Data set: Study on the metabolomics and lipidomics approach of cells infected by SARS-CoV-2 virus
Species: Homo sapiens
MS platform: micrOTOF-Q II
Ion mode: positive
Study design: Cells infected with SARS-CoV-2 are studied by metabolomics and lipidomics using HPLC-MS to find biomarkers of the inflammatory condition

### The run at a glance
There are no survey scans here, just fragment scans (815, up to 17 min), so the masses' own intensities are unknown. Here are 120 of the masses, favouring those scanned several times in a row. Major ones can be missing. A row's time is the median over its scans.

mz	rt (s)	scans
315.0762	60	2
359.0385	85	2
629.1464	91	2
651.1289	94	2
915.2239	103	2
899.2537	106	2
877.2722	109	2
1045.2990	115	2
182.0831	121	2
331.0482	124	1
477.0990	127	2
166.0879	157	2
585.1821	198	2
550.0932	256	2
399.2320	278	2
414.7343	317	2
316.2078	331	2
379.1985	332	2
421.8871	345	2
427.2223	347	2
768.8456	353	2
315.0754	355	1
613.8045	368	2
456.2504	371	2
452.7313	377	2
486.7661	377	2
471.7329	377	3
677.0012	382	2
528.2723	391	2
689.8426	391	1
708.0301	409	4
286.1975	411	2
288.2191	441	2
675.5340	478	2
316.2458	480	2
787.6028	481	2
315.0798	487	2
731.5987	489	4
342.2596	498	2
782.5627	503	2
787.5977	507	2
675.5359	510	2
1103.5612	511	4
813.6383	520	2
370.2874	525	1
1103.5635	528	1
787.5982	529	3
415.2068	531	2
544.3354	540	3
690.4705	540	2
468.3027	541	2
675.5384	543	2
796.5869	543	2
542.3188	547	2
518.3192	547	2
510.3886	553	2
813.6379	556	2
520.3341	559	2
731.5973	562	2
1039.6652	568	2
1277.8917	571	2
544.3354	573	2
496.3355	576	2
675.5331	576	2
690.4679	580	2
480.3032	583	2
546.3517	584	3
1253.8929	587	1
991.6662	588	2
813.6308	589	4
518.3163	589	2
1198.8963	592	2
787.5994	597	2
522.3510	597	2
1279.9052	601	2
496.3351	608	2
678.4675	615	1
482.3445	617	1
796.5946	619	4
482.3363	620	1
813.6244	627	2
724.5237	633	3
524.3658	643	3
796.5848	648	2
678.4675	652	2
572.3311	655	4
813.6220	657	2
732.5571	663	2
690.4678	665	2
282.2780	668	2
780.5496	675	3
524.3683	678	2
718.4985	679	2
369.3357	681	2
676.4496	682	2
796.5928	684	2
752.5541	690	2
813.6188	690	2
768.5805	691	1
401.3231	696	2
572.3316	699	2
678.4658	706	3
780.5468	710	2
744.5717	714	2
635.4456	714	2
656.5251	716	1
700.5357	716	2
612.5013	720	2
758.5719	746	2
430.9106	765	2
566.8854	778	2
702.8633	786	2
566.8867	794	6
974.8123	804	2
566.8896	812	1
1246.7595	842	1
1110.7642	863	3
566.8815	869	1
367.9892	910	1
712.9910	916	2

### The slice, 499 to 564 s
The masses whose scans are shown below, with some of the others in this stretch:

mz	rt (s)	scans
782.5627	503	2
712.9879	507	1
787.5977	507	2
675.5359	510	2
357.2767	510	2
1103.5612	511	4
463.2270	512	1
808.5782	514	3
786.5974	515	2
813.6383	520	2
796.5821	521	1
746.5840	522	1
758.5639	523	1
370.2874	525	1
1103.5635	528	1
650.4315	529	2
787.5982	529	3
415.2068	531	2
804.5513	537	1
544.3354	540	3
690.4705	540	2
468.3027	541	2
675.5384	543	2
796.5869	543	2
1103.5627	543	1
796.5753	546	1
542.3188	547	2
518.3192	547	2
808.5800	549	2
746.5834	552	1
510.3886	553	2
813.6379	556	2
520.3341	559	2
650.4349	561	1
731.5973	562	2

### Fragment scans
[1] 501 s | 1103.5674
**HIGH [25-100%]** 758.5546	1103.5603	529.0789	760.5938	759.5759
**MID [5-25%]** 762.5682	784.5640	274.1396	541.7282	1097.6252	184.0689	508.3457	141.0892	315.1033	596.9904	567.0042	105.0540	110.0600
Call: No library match. No confident formula. Fragments with one fitting formula: 110.0600 C6H8NO+, 105.0540 C4H9O3+.

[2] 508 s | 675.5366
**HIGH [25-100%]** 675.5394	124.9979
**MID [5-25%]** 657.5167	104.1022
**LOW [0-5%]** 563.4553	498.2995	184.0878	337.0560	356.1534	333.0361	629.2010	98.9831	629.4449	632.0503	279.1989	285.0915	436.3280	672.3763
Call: C37H76N2O6P+; most likely C37H75N2O6P as [M+H]+. No structure assigned.
Peak assignments: 675.5394 C37H76N2O6P+ (precursor); 563.4553 C35H64O3P+; 124.9979 C4HN2O3+; 98.9831 H4O4P+

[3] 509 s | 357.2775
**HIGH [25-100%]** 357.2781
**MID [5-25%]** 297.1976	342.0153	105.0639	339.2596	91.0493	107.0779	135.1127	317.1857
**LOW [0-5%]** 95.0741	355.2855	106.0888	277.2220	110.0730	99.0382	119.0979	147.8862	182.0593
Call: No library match. No confident formula.

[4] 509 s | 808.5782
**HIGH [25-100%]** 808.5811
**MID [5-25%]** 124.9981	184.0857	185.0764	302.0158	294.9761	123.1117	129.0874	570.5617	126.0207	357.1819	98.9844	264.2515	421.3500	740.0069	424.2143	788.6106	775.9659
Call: Ion formula probably C46H83NO8P+. A better scan would help confirm this.

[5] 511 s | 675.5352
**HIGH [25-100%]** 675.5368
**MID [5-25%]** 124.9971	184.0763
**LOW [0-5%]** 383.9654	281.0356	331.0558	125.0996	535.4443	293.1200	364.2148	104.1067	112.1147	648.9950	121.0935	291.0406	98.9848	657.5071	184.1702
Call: C37H76N2O6P+; most likely C37H75N2O6P as [M+H]+. No structure assigned.

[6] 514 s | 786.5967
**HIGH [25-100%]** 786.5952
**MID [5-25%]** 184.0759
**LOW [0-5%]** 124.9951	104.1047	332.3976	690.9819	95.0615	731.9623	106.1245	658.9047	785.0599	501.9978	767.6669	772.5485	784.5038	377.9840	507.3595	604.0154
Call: Ion formula probably C44H85NO8P+.

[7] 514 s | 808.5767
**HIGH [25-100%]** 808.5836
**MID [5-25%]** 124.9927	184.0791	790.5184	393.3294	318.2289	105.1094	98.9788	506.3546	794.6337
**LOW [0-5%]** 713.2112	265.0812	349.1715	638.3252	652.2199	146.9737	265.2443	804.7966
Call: Ion formula probably C46H83NO8P+. A better scan would help confirm this.

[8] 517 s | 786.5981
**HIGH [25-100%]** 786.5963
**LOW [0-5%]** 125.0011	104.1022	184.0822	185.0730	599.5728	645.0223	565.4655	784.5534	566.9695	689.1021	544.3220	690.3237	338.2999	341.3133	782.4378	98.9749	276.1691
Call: Ion formula probably C44H85NO8P+. A better scan would help confirm this.

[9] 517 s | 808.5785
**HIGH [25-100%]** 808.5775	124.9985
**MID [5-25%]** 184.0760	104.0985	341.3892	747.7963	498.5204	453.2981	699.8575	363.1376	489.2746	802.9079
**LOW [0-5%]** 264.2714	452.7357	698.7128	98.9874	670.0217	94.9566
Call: Ion formula probably C44H84NNaO8P+. This ion alone may not settle the call.

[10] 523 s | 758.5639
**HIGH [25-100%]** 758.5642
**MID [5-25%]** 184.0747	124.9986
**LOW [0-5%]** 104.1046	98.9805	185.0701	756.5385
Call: C42H81NO8P+; most likely C42H80NO8P as [M+H]+. No structure assigned.
Peak assignments: 758.5642 C42H81NO8P+ (precursor); 184.0747 C12H10NO+; 124.9986 C2H6O4P+

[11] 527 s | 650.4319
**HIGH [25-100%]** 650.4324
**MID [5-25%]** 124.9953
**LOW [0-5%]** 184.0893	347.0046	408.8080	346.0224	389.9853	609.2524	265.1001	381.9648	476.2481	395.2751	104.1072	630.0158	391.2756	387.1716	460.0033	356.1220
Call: Ion formula probably C33H65NO9P+. A better scan would help confirm this.

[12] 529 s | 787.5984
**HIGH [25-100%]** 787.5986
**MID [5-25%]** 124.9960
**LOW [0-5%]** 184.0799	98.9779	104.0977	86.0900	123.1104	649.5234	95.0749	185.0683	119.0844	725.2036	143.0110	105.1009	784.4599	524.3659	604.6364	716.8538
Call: Ion formula probably C44H85NO8P+. What was isolated is the M+1 isotope of that ion.

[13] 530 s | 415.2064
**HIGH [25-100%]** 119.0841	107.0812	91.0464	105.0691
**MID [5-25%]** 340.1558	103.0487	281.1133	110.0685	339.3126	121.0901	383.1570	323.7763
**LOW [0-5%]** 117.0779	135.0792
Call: Ion formula C22H32NaO6+; adduct and structure open. A better scan would help confirm this.
Peak assignments: 281.1133 C16H18NaO3+ (loss of C6H14O3); 119.0841 C9H11+; 105.0691 C8H9+

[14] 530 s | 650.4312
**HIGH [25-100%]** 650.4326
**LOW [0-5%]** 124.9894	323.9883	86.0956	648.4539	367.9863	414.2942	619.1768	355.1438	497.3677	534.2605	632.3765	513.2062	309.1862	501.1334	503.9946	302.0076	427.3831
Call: Ion formula probably C33H65NO9P+. A better scan would help confirm this.

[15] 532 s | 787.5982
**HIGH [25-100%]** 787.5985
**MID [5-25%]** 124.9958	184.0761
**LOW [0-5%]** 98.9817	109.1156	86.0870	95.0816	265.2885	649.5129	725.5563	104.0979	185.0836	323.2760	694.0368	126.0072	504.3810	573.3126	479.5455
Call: Ion formula probably C44H85NO8P+. What was isolated is the M+1 isotope of that ion.

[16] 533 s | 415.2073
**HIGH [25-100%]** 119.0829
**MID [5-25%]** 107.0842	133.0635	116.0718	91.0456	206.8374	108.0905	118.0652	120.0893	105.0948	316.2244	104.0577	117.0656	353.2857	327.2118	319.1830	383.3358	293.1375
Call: C24H31O6+; most likely C24H30O6 as [M+H]+. No structure assigned. Much of the strong signal is not assigned to this ion.

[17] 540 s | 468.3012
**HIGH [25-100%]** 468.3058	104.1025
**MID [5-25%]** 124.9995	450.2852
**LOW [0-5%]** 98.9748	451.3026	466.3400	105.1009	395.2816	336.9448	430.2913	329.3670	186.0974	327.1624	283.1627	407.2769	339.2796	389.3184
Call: Ion formula probably C22H47NO7P+. A better scan would help confirm this.

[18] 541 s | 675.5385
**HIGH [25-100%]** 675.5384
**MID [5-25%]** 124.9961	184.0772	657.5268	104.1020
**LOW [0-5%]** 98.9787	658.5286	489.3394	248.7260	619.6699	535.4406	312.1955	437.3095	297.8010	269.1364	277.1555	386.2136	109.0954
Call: Ion formula C37H76N2O6P+; adduct and structure open.

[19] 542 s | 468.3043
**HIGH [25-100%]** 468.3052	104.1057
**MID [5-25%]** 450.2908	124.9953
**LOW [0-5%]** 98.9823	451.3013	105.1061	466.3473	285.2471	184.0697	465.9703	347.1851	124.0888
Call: Ion formula probably C22H47NO7P+. A better scan would help confirm this.
Peak assignments: 468.3052 C22H47NO7P+ (precursor); 104.1057 C5H14NO+

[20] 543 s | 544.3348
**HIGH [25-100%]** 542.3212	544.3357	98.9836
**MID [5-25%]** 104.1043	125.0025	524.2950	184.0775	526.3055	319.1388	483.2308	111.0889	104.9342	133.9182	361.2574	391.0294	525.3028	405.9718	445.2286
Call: C28H51NO7P+; most likely C28H50NO7P as [M+H]+. No structure assigned.

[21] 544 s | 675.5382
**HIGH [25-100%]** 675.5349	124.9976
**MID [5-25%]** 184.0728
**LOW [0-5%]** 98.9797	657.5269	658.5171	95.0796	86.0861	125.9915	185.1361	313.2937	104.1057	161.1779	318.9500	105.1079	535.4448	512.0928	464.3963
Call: SM 32:1;O2, C37H75N2O6P, [M+H]+; sphingomyelin by its class-specific fragments. Sum composition; the individual chains are not resolved.
Peak assignments: 675.5349 C37H76N2O6P+ (precursor); 658.5171 C37H73NO6P+ (loss of NH3); 657.5269 C37H74N2O5P+ (loss of H2O); 535.4448 C30H64O5P+ (loss of C7H12N2O); 184.0728 C5H15NO4P+; 124.9976 C4HN2O3+; 104.1057 C5H14NO+

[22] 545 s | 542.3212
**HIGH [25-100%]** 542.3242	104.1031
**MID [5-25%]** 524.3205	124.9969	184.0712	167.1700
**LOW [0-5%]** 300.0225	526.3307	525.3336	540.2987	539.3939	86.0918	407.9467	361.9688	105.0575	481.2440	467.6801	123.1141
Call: Ion formula C28H49NO7P+; adduct and structure open.

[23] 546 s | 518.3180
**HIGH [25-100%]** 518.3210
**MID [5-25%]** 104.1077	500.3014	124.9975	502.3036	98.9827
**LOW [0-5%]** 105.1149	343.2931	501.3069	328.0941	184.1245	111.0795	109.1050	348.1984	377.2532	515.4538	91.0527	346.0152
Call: Ion formula probably C24H50NNaO7P+.

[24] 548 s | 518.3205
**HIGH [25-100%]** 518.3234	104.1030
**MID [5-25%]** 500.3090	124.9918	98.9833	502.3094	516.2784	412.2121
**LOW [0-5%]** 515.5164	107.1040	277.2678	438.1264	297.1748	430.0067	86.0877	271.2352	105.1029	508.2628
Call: Ion formula probably C26H49NO7P+.

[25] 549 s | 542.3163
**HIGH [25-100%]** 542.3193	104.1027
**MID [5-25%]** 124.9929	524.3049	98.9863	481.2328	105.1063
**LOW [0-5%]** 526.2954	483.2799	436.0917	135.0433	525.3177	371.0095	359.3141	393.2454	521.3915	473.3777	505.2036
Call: Ion formula C28H49NO7P+; adduct and structure open. A better scan would help confirm this.

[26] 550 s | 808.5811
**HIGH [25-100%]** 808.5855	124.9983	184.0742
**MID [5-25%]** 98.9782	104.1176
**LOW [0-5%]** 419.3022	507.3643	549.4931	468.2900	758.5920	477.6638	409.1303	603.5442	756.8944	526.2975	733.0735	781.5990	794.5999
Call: C46H83NO8P+; most likely C46H82NO8P as [M+H]+. No structure assigned.
Peak assignments: 808.5855 C46H83NO8P+ (precursor); 124.9983 C2H6O4P+

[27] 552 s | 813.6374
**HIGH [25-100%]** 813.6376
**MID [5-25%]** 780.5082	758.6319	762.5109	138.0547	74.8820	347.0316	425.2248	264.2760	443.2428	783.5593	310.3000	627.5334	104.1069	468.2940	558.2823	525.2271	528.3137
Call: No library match. No confident formula. Fragments with one fitting formula: 138.0547 C7H8NO2+, 104.1069 C5H14NO+. Possible markers: 104.1069 (choline).

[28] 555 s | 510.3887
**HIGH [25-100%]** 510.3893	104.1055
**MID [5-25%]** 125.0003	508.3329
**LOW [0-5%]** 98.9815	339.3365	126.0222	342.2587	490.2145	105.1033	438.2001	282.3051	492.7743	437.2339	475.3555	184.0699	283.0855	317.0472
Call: C26H57NO6P+; most likely C26H56NO6P as [M+H]+. No structure assigned.
Peak assignments: 510.3893 C26H57NO6P+ (precursor); 104.1055 C5H14NO+

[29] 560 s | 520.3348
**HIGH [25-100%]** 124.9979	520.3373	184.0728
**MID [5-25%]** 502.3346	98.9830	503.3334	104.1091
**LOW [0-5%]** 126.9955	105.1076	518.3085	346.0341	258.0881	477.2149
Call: Ion formula C26H51NO7P+; adduct and structure open.

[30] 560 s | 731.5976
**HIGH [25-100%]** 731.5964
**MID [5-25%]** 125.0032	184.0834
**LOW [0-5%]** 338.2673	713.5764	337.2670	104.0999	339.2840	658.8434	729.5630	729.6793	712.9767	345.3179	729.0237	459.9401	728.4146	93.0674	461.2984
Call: Ion formula probably C41H84N2O6P+.

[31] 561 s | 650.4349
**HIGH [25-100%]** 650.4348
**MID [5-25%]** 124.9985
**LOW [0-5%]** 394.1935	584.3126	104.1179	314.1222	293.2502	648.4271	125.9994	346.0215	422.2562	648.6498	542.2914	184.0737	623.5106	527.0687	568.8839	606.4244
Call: Ion formula probably C33H65NO9P+.

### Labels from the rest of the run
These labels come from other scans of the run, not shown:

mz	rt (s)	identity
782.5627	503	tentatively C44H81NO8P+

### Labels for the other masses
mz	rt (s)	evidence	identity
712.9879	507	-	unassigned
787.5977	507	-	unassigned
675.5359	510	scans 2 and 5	probably C37H75N2O6P [M+H]+
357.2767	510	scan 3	unassigned
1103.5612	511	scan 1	unassigned
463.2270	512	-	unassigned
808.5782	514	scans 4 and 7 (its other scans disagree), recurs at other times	tentatively C46H83NO8P+ (perhaps background, or a peak's tail)
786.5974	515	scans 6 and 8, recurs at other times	tentatively C44H85NO8P+ (perhaps background, or a peak's tail)
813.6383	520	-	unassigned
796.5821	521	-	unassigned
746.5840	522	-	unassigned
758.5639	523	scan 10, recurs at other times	probably C42H80NO8P [M+H]+ (perhaps background, or a peak's tail)
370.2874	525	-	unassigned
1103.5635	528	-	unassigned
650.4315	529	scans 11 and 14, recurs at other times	tentatively C33H65NO9P+ (perhaps background, or a peak's tail)
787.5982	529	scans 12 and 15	perhaps an isotope peak of C44H85NO8P+
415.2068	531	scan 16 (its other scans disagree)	probably C24H30O6 [M+H]+ (the spectrum may be mixed)
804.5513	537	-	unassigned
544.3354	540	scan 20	probably C28H50NO7P [M+H]+
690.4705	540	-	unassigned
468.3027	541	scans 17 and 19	tentatively C22H47NO7P+
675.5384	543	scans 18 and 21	SM 32:1;O2, C37H75N2O6P [M+H]+
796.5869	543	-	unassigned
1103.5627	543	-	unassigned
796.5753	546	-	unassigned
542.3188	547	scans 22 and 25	probably C28H49NO7P+
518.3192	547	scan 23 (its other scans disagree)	tentatively C24H50NNaO7P+
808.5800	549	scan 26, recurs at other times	probably C46H82NO8P [M+H]+ (perhaps background, or a peak's tail)
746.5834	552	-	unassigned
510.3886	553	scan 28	probably C26H56NO6P [M+H]+
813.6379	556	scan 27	unassigned
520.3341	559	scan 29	probably C26H51NO7P+
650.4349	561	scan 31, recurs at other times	tentatively C33H65NO9P+ (perhaps background, or a peak's tail)
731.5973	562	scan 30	tentatively C41H84N2O6P+